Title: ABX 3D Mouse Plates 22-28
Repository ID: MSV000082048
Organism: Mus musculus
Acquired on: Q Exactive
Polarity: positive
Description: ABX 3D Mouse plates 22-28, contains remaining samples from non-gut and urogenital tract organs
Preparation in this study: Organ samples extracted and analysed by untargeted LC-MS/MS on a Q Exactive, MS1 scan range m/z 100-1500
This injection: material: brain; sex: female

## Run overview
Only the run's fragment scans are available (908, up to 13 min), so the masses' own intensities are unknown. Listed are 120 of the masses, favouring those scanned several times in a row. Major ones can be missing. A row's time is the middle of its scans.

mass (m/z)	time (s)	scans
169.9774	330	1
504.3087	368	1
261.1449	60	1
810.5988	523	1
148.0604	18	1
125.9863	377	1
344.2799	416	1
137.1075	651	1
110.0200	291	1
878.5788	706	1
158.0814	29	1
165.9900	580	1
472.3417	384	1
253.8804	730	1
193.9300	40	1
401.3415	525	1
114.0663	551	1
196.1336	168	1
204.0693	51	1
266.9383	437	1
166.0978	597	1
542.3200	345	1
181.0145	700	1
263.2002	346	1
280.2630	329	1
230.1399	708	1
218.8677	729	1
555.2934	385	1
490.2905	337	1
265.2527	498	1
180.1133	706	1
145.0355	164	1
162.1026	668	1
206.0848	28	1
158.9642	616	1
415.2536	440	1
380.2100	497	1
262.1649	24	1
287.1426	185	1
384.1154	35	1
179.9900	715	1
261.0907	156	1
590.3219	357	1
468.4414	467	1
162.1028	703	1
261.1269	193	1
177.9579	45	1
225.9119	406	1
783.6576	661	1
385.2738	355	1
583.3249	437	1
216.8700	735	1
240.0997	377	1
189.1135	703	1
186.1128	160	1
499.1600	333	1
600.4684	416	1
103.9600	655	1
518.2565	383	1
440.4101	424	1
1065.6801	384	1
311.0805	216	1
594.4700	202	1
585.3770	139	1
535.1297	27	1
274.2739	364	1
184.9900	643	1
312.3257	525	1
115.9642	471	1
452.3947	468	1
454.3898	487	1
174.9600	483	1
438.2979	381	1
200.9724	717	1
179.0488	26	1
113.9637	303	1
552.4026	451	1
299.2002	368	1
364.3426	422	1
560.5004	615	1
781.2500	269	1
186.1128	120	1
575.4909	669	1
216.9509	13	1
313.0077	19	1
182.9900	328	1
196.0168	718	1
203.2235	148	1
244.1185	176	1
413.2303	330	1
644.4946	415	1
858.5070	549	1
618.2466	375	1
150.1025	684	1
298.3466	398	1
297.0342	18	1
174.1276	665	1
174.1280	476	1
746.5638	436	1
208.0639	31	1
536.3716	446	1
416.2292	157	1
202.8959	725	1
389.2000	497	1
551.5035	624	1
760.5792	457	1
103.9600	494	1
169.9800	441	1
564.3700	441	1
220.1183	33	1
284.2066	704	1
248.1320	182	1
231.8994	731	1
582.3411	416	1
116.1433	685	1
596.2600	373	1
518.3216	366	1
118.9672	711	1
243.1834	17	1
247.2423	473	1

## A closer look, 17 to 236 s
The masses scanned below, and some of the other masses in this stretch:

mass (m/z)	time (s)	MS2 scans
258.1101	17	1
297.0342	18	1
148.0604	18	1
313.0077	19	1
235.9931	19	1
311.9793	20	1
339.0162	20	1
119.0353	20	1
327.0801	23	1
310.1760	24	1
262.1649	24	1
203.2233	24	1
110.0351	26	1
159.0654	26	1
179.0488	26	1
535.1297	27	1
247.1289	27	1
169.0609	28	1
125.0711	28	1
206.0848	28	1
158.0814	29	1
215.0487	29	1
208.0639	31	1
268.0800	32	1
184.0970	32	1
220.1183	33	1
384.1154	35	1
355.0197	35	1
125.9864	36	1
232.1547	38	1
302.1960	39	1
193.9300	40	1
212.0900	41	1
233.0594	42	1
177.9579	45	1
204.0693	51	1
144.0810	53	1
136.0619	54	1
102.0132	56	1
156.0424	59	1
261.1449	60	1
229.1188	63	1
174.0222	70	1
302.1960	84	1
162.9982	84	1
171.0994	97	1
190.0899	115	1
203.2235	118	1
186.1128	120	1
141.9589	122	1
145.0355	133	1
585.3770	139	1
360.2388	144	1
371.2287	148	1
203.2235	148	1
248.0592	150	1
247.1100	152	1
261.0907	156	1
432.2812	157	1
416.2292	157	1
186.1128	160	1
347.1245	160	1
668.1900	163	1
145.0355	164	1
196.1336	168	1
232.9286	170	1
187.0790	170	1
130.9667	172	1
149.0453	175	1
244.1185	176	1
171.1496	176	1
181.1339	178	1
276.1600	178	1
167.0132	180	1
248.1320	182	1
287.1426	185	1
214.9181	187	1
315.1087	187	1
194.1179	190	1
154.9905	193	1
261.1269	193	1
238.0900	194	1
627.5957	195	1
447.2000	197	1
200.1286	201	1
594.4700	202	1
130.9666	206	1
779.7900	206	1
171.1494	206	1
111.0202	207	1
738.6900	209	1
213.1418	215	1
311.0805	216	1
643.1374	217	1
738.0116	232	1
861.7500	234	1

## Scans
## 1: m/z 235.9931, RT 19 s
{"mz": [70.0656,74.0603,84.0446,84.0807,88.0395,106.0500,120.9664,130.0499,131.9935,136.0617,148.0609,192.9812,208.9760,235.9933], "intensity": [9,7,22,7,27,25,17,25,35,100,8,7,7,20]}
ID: Not annotated.

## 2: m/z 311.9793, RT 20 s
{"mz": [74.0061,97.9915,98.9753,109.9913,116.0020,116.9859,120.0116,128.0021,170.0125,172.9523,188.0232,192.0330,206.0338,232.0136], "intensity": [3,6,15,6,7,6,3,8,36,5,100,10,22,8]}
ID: Reads as metal adduct ion. (p = 0.59)

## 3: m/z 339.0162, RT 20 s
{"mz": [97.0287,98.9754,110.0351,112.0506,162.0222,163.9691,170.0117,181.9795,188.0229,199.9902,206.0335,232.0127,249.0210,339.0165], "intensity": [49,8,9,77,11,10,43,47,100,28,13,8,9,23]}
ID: Low-mass fragments fit 112.0506 C4H6N3O+, 110.0351 C4H4N3O+, 97.0287 C5H5O2+. Ranked ion formulas (unconfirmed): C8H12N4O7PS+ 0.08.

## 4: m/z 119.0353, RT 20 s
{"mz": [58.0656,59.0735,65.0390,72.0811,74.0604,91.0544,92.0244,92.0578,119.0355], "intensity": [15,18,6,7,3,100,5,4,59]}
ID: Composition C5H3N4+; not identified further. This ion alone may not settle the call.

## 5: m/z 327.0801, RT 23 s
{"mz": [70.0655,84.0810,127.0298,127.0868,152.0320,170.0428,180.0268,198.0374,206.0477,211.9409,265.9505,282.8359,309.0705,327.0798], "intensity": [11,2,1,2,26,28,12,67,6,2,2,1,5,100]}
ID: [M+Na]+ of C11H16N2O8; probably spaglumic acid, CC(=O)NC(CC(=O)O)C(=O)NC(CCC(=O)O)C(=O)O or a near isomer. (p = 0.82). Class: Carboxylic acids and derivatives.
Assigned peaks: 70.0655 = C4H8N+ | 152.0320 = C5H7NNaO3+ | 170.0428 = C5H9NNaO4+ | 180.0268 = C6H7NNaO4+ | 198.0374 = C6H9NNaO5+ | 309.0705 = C11H14N2NaO7+ loss of H2O | 327.0798 = precursor

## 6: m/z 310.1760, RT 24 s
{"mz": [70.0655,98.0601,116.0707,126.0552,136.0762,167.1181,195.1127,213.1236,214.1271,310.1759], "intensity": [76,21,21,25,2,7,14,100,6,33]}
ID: [M+H]+ of C15H23N3O4; probably Pro-Pro-Pro, O=C(O)C1CCCN1C(=O)C1CCCN1C(=O)C1CCCN1 or a near isomer. (p = 0.79). Class: Polypeptides.
Assigned peaks: 70.0655 = C4H8N+ | 98.0601 = C5H8NO+ | 116.0707 = C5H10NO2+ | 126.0552 = C6H8NO2+ | 167.1181 = C9H15N2O+ | 195.1127 = C10H15N2O2+ | 213.1236 = C10H17N2O3+ loss of C5H7NO | 310.1759 = precursor

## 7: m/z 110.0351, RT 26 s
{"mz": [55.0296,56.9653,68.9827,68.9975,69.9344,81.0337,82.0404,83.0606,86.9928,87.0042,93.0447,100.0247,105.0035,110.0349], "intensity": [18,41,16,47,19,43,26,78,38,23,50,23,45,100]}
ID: Composition C4H4N3O+; not identified further. May be an in-source fragment. Some main peaks are unassigned, so the spectrum may be mixed.

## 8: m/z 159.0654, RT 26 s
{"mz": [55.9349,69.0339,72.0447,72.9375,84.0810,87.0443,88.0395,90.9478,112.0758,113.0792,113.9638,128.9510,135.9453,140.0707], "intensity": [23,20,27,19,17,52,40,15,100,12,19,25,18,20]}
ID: Low-mass fragments fit 88.0395 C3H6NO2+, 87.0443 C4H7O2+, 69.0339 C4H5O+.

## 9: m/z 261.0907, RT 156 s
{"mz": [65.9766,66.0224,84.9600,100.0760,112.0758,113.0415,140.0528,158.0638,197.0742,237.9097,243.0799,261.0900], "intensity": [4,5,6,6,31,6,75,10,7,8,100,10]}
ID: Losses from the precursor: H2O to 243.0799. Ranked ion formulas (unconfirmed): C10H17N2O4S+ 0.70. If right, neutral C10H16N2O4S, [M+H]+. If C10H17N2O4S+: assigned ions: 243.0799 C10H15N2O3S+, 197.0742 C9H13N2OS+, 158.0638 C7H12NOS+, 140.0528 C7H10NS+, 113.0415 C6H9S+, 112.0758 C6H10NO+, 100.0760 C5H10NO+.

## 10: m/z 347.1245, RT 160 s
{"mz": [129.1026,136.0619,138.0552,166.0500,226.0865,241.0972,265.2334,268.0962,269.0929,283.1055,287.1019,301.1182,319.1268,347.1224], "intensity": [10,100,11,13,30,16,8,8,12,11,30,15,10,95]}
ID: Best ion formula, uncertain: C17H19N2O6+. (p = 0.57).
Structure candidates for C17H18N2O6 [M+H]+, most likely first: O=Cc1cc(CCC(=O)O)c(Cc2[nH]c(C=O)cc2CCC(=O)O)[nH]1 (13%) | other (87%)
Assigned peaks: 129.1026 = C6H13N2O+ | 138.0552 = C7H8NO2+ | 166.0500 = C8H8NO3+ | 226.0865 = C14H12NO2+ | 241.0972 = C14H13N2O2+ | 268.0962 = C16H14NO3+ loss of CH5NO3 | 269.0929 = C15H13N2O3+ loss of C2H6O3 | 283.1055 = C13H17NO6+• | 287.1019 = C15H15N2O4+ loss of C2H4O2 | 301.1182 = C16H17N2O4+ loss of CH2O2 | 347.1224 = precursor

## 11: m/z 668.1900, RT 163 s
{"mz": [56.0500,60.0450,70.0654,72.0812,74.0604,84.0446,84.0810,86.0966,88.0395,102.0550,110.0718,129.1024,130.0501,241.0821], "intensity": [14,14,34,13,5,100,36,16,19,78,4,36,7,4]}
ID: Low-mass fragments fit 130.0501 C5H8NO3+, 129.1024 C6H13N2O+, 102.0550 C4H8NO2+, 88.0395 C3H6NO2+, 86.0966 C5H12N+, 84.0810 C5H10N+, 84.0446 C4H6NO+, 74.0604 C3H8NO+, 72.0812 C4H10N+, 70.0654 C4H8N+, 60.0450 C2H6NO+, 56.0500 C3H6N+. Possible markers: 86.0966 (leucine or isoleucine immonium), 84.0810 (lysine or pipecolate immonium), 84.0446 (glutamate or glutamine fragment). Ranked ion formulas (unconfirmed): C23H34N5O18+ 0.14.

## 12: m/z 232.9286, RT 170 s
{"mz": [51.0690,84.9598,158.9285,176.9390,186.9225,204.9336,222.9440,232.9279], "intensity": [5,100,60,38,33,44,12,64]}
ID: Reads as inorganic or metal-containing ion. (p = 0.80)

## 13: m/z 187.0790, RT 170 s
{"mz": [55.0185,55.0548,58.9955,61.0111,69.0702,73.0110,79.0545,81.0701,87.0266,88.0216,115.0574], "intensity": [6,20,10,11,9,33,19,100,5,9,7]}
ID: Best ion formula, uncertain: C9H15O2S+. (p = 0.69).
Assigned peaks: 55.0185 = C3H3O+ | 55.0548 = C4H7+ | 58.9955 = C2H3S+ | 61.0111 = C2H5S+ | 69.0702 = C5H9+ | 73.0110 = C3H5S+ | 79.0545 = C6H7+ | 81.0701 = C6H9+ | 87.0266 = C4H7S+ | 115.0574 = C6H11S+ loss of C3H4O2

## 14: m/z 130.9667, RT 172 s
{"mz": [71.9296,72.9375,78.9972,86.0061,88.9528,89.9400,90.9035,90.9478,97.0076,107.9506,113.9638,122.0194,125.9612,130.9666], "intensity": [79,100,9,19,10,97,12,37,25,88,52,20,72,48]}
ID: Reads as iron adduct ion (FeC2H5NO2+). (p = 0.97)

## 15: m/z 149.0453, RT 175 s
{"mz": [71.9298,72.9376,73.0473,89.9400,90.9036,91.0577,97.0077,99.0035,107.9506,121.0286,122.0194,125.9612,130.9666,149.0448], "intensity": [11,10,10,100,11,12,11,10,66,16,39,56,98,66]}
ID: No confident match or formula.

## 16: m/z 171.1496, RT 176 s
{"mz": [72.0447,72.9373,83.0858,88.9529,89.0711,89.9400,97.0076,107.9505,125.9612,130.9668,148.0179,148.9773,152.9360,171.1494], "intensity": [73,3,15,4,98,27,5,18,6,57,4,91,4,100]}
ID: Tentatively 3-Cyclohexyl-1,1-dimethylurea, CN(C)C(=O)NC1CCCCC1 (C9H18N2O, [M+H]+).

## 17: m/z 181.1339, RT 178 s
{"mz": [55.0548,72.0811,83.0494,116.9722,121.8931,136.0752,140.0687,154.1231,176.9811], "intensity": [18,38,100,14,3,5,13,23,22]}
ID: Ion C10H17N2O+, likely [M+H]+ of C10H16N2O; structure open. (p = 0.71).
Assigned peaks: 55.0548 = C4H7+ | 72.0811 = C4H10N+ | 83.0494 = C5H7O+ loss of C5H10N2 | 136.0752 = C8H10NO+ loss of C2H7N | 154.1231 = C9H16NO+ loss of HCN

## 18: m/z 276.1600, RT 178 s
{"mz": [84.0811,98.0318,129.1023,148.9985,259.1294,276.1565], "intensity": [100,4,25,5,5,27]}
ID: Low-mass fragments fit 129.1023 C6H13N2O+, 84.0811 C5H10N+. Possible markers: 84.0811 (lysine or pipecolate immonium). Ranked ion formulas (unconfirmed): C16H22NO3+ 0.47.

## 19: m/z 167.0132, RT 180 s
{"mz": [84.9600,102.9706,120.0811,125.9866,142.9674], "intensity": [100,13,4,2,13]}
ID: Reads as calcium adduct ion (CaC5H7N2O2+). (p = 0.86)

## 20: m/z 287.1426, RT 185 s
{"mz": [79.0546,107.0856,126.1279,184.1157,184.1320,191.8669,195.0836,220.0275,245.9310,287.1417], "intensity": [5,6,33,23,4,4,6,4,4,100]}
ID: Ion C13H23N2O3S+, likely [M+H]+ of C13H22N2O3S; structure open. This scan alone may not settle the call. (p = 0.76).
Assigned peaks: 79.0546 = C6H7+ | 107.0856 = C8H11+ | 126.1279 = C8H16N+ | 184.1157 = C10H18NS+ | 195.0836 = C11H15OS+ loss of C2H8N2O2 | 287.1417 = precursor

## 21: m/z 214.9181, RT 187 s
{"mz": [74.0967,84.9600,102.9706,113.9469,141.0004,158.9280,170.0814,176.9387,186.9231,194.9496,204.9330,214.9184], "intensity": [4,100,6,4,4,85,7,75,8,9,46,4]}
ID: Reads as inorganic or metal-containing ion. (p = 0.80)

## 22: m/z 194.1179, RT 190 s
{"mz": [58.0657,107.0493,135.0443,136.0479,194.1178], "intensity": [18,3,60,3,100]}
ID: Tentatively (4-carboxyphenyl)methyl-trimethylazanium, C[N+](C)(C)Cc1ccc(C(=O)O)cc1 (C11H16NO2, [M]+). (p = 0.58).
Structure candidates for C11H16NO2 [M]+, most likely first: (4-carboxyphenyl)methyl-trimethylazanium, C[N+](C)(C)Cc1ccc(C(=O)O)cc1 (58%) | (3-carboxyphenyl)methyl-trimethylazanium, C[N+](C)(C)Cc1cccc(C(=O)O)c1 (6%) | other (36%)
Assigned peaks: 58.0657 = C3H8N+ | 107.0493 = C7H7O+ loss of C4H9NO | 135.0443 = C8H7O2+ loss of C3H9N | 194.1178 = precursor

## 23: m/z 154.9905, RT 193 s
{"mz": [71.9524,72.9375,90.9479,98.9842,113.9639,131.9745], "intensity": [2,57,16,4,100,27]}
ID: Reads as inorganic or metal-containing ion. (p = 0.80)

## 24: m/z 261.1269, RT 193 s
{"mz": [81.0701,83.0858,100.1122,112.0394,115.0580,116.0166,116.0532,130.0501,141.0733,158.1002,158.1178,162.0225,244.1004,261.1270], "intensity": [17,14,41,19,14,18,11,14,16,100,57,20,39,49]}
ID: [M+H]+ of C11H20N2O3S; a weak lead is 2-[(2-pentyl-1,3-thiazolidine-4-carbonyl)amino]acetic acid, CCCCCC1NC(C(=O)NCC(=O)O)CS1 or something close to it. (p = 0.66). Class: Carboxylic acids and derivatives.
Assigned peaks: 81.0701 = C6H9+ | 83.0858 = C6H11+ | 100.1122 = C6H14N+ | 112.0394 = C5H6NO2+ | 115.0580 = C6H11S+ | 116.0166 = C4H6NOS+ | 116.0532 = C5H10NS+ | 130.0501 = C5H8NO3+ | 141.0733 = C8H13S+ | 158.1002 = C8H16NS+ | 158.1178 = C8H16NO2+ | 162.0225 = C5H8NO3S+ loss of C6H13N | 244.1004 = C11H18NO3S+ loss of NH3 | 261.1270 = precursor

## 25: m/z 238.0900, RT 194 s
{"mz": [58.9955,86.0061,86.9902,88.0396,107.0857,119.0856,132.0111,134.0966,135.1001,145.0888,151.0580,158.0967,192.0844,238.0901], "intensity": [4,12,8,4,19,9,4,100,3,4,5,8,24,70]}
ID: [M+H]+ of C12H15NO2S; a weak lead is 2-(3,4-dimethylphenyl)-1,3-thiazolidine-4-carboxylic acid, Cc1ccc(C2NC(C(=O)O)CS2)cc1C or something close to it. (p = 0.51). Class: Carboxylic acids and derivatives.
Assigned peaks: 86.0061 = C3H4NS+ | 86.9902 = C3H3OS+ | 88.0396 = C3H6NO2+ | 107.0857 = C8H11+ | 119.0856 = C9H11+ | 134.0966 = C9H12N+ | 151.0580 = C9H11S+ loss of C3H5NO2 | 158.0967 = C11H12N+ loss of CH4O2S | 192.0844 = C11H14NS+ loss of CH2O2 | 238.0901 = precursor

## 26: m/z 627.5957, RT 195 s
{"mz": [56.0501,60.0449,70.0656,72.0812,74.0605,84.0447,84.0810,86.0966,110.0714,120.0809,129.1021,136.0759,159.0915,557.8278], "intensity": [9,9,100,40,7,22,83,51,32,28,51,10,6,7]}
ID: Low-mass fragments fit 159.0915 C10H11N2+, 136.0759 C8H10NO+, 129.1021 C6H13N2O+, 120.0809 C8H10N+, 110.0714 C5H8N3+, 86.0966 C5H12N+, 84.0810 C5H10N+, 84.0447 C4H6NO+, 74.0605 C3H8NO+, 72.0812 C4H10N+, 70.0656 C4H8N+, 60.0449 C2H6NO+, 56.0501 C3H6N+. Possible markers: 120.0809 (phenylalanine immonium), 110.0714 (histidine immonium), 86.0966 (leucine or isoleucine immonium).

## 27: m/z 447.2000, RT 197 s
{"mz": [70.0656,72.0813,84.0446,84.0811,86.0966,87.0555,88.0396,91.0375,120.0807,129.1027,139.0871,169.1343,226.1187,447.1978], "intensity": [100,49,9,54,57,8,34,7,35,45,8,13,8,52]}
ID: Low-mass fragments fit 169.1343 C9H17N2O+, 139.0871 C7H11N2O+, 129.1027 C6H13N2O+, 120.0807 C8H10N+, 88.0396 C3H6NO2+, 87.0555 C3H7N2O+, 86.0966 C5H12N+, 84.0811 C5H10N+, 84.0446 C4H6NO+, 72.0813 C4H10N+, 70.0656 C4H8N+. Possible markers: 120.0807 (phenylalanine immonium), 86.0966 (leucine or isoleucine immonium), 84.0811 (lysine or pipecolate immonium).

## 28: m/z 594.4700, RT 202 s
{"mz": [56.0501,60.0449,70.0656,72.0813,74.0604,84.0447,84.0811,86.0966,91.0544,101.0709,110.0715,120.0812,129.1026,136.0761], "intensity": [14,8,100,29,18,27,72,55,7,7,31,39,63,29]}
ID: Low-mass fragments fit 136.0761 C8H10NO+, 129.1026 C6H13N2O+, 120.0812 C8H10N+, 110.0715 C5H8N3+, 101.0709 C4H9N2O+, 91.0544 C7H7+, 86.0966 C5H12N+, 84.0811 C5H10N+, 84.0447 C4H6NO+, 74.0604 C3H8NO+, 72.0813 C4H10N+, 70.0656 C4H8N+, 60.0449 C2H6NO+, 56.0501 C3H6N+. Possible markers: 136.0761 (tyrosine immonium), 120.0812 (phenylalanine immonium), 110.0715 (histidine immonium).

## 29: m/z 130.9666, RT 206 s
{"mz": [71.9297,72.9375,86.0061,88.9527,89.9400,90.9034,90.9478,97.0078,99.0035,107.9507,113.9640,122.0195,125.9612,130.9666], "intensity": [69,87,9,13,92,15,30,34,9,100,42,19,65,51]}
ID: Reads as iron adduct ion (FeC2H5NO2+). (p = 0.97)

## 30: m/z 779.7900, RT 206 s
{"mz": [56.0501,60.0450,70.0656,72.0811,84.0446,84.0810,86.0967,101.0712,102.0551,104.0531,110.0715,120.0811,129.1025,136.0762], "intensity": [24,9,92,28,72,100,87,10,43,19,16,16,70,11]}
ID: Low-mass fragments fit 136.0762 C8H10NO+, 129.1025 C6H13N2O+, 120.0811 C8H10N+, 110.0715 C5H8N3+, 102.0551 C4H8NO2+, 101.0712 C4H9N2O+, 86.0967 C5H12N+, 84.0810 C5H10N+, 84.0446 C4H6NO+, 72.0811 C4H10N+, 70.0656 C4H8N+, 60.0450 C2H6NO+, 56.0501 C3H6N+. Possible markers: 120.0811 (phenylalanine immonium), 110.0715 (histidine immonium), 86.0967 (leucine or isoleucine immonium).

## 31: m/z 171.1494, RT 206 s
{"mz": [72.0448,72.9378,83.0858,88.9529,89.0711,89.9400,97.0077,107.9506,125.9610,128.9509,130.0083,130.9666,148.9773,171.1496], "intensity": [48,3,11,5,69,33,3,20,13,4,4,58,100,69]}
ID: Best ion formula, uncertain: C9H19N2O+. Some main peaks are unassigned, so the spectrum may be mixed.

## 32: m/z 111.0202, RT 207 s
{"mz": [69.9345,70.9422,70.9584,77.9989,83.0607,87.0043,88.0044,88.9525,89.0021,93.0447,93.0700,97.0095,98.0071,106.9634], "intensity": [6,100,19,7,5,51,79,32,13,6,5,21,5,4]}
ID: Not annotated.

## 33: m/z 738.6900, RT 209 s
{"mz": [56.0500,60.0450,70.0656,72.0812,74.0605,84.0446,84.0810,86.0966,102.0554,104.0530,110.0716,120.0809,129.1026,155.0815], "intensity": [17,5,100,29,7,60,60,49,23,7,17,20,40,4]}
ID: Low-mass fragments fit 129.1026 C6H13N2O+, 120.0809 C8H10N+, 110.0716 C5H8N3+, 102.0554 C4H8NO2+, 86.0966 C5H12N+, 84.0810 C5H10N+, 84.0446 C4H6NO+, 74.0605 C3H8NO+, 72.0812 C4H10N+, 70.0656 C4H8N+, 56.0500 C3H6N+. Possible markers: 120.0809 (phenylalanine immonium), 110.0716 (histidine immonium), 86.0966 (leucine or isoleucine immonium).

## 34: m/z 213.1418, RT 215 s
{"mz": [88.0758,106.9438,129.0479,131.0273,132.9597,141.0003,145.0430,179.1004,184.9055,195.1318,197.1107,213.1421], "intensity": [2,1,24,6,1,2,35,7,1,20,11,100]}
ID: Losses from the precursor: H2O to 195.1318.

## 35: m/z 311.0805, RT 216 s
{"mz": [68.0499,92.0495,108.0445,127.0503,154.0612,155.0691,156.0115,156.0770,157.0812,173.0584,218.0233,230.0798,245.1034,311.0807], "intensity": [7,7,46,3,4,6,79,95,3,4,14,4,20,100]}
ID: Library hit: Sulfadimethoxine; C12H14N4O4S; [M+H]+; COc1cc(NS(=O)(=O)c2ccc(N)cc2)nc(OC)n1. Alternative with the same formula: Sulfadoxine (COc1ncnc(NS(=O)(=O)c2ccc(N)cc2)c1OC). Compound class: Benzene and substituted derivatives.
Assigned peaks: 92.0495 = C6H6N+ | 108.0445 = C6H6NO+ | 127.0503 = C5H7N2O2+ | 154.0612 = C6H8N3O2+ | 156.0115 = C6H6NO2S+ | 156.0770 = C6H10N3O2+ | 218.0233 = C6H8N3O4S+ loss of C6H7N | 245.1034 = C12H13N4O2+ loss of H2O2S | 311.0807 = precursor

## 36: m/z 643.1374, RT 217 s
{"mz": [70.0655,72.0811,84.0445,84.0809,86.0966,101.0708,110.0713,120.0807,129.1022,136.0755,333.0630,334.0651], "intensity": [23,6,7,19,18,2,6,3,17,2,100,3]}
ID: Comes out with scan 35, and together they fit one molecule, C12H14N4O4S, as [M+H]+ there and [2M+Na]+ here. Likely Sulfadimethoxine, COc1cc(NS(=O)(=O)c2ccc(N)cc2)nc(OC)n1 (C12H14N4O4S, [2M+Na]+). This ion alone may not settle the call. (p = 0.73).
Assigned peaks: 70.0655 = C4H8N+ | 72.0811 = C4H10N+ | 84.0445 = C4H6NO+ | 84.0809 = C5H10N+ | 86.0966 = C5H12N+ | 110.0713 = C5H8N3+ | 129.1022 = C6H13N2O+

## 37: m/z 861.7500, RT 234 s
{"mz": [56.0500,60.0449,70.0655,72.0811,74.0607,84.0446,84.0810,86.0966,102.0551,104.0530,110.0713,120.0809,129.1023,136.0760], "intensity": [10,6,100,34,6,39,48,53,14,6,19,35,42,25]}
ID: Low-mass fragments fit 136.0760 C8H10NO+, 129.1023 C6H13N2O+, 120.0809 C8H10N+, 110.0713 C5H8N3+, 102.0551 C4H8NO2+, 86.0966 C5H12N+, 84.0810 C5H10N+, 84.0446 C4H6NO+, 74.0607 C3H8NO+, 72.0811 C4H10N+, 70.0655 C4H8N+, 60.0449 C2H6NO+, 56.0500 C3H6N+. Possible markers: 136.0760 (tyrosine immonium), 120.0809 (phenylalanine immonium), 110.0713 (histidine immonium).

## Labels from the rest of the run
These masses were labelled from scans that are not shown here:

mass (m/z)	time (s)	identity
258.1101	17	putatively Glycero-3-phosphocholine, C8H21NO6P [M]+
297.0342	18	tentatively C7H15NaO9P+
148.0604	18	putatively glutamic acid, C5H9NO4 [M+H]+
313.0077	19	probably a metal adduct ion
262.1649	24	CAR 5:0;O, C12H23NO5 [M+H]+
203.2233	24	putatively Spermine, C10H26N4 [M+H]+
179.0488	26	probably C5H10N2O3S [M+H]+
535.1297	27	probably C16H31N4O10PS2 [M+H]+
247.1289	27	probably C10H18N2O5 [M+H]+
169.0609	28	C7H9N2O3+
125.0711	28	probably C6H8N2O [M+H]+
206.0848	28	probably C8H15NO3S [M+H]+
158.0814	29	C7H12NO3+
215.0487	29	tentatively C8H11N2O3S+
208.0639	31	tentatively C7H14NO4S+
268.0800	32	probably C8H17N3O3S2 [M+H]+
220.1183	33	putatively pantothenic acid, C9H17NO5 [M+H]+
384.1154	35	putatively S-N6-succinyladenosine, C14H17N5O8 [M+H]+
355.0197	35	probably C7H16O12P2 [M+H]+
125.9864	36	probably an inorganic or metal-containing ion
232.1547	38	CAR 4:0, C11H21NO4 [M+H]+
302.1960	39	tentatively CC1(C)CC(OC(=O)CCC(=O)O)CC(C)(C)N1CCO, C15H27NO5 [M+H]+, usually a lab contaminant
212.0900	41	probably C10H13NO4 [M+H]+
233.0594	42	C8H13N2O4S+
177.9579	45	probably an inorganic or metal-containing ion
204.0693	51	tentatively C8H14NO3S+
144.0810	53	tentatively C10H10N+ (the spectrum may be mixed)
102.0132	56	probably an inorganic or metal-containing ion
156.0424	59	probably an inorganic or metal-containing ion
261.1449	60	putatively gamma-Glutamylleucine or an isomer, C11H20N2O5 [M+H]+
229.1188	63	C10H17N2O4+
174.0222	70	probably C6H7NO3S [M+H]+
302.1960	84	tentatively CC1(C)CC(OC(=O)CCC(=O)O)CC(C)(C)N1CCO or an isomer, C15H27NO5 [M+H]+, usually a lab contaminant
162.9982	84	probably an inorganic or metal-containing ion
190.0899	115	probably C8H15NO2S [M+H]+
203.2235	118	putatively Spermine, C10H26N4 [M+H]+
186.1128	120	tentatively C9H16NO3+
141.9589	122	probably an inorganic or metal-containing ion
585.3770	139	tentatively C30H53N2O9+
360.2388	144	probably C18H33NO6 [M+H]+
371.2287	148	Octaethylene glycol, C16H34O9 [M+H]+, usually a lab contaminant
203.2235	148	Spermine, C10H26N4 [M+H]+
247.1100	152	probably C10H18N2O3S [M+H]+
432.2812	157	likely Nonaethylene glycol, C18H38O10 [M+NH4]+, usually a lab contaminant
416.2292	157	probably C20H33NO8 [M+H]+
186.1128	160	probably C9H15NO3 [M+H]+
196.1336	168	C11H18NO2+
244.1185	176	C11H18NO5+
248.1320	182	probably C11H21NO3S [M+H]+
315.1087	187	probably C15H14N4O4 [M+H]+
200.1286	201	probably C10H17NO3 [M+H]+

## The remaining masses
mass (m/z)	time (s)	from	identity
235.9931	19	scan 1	unknown
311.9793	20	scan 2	probably a metal adduct ion
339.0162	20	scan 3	unknown
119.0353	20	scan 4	probably C5H3N4+
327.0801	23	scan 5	likely spaglumic acid or an isomer, C11H16N2O8 [M+Na]+
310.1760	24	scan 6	likely Pro-Pro-Pro or an isomer, C15H23N3O4 [M+H]+
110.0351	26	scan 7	probably C4H4N3O+ (the spectrum may be mixed)
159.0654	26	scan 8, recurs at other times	unknown (perhaps background, or a peak's tail)
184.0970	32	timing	probably [M+H-2H2O]+ of the molecule that gives 220.1183 (putatively pantothenic acid)
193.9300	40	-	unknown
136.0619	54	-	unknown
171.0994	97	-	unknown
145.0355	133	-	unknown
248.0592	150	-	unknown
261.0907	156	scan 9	unknown
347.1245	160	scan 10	tentatively C17H19N2O6+
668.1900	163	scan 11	unknown
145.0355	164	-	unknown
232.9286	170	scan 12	probably an inorganic or metal-containing ion
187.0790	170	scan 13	tentatively C9H15O2S+
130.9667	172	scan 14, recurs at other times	probably an iron adduct ion (perhaps background, or a peak's tail)
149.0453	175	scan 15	unknown
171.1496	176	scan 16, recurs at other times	tentatively 3-Cyclohexyl-1,1-dimethylurea, C9H18N2O [M+H]+ (perhaps background, or a peak's tail)
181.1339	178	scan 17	probably C10H16N2O [M+H]+
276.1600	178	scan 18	unknown
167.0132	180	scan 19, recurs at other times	probably a calcium adduct ion (perhaps background, or a peak's tail)
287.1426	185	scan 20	probably C13H22N2O3S [M+H]+
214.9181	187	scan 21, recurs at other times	probably an inorganic or metal-containing ion (perhaps background, or a peak's tail)
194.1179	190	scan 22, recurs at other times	tentatively (4-carboxyphenyl)methyl-trimethylazanium, C11H16NO2 [M]+, usually a lab contaminant (perhaps background, or a peak's tail)
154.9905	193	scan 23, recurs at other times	probably an inorganic or metal-containing ion (perhaps background, or a peak's tail)
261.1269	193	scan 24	tentatively 2-[(2-pentyl-1,3-thiazolidine-4-carbonyl)amino]acetic acid or an isomer, C11H20N2O3S [M+H]+
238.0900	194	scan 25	tentatively 2-(3,4-dimethylphenyl)-1,3-thiazolidine-4-carboxylic acid or an isomer, C12H15NO2S [M+H]+
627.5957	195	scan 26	unknown
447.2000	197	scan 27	unknown
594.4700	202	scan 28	unknown
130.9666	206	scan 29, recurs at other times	probably an iron adduct ion (perhaps background, or a peak's tail)
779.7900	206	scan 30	unknown
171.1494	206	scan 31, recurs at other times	tentatively C9H19N2O+ (the spectrum may be mixed) (perhaps background, or a peak's tail)
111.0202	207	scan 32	unknown
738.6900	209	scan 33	unknown
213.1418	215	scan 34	unknown
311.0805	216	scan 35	putatively Sulfadimethoxine or an isomer, C12H14N4O4S [M+H]+, often an added standard
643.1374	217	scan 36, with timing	probably [2M+Na]+ of the molecule that gives 311.0805 (putatively Sulfadimethoxine or an isomer), often an added standard
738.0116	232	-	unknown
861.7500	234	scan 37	unknown

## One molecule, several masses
- At 33 s, 2 masses probably come from one molecule, putatively pantothenic acid (C9H17NO5): 220.1183 [M+H]+ and 184.0970 [M+H-2H2O]+.
- At 216 s, 2 masses probably come from one molecule, putatively Sulfadimethoxine or an isomer (C12H14N4O4S), often an added standard: 311.0805 [M+H]+ and 643.1374 [2M+Na]+.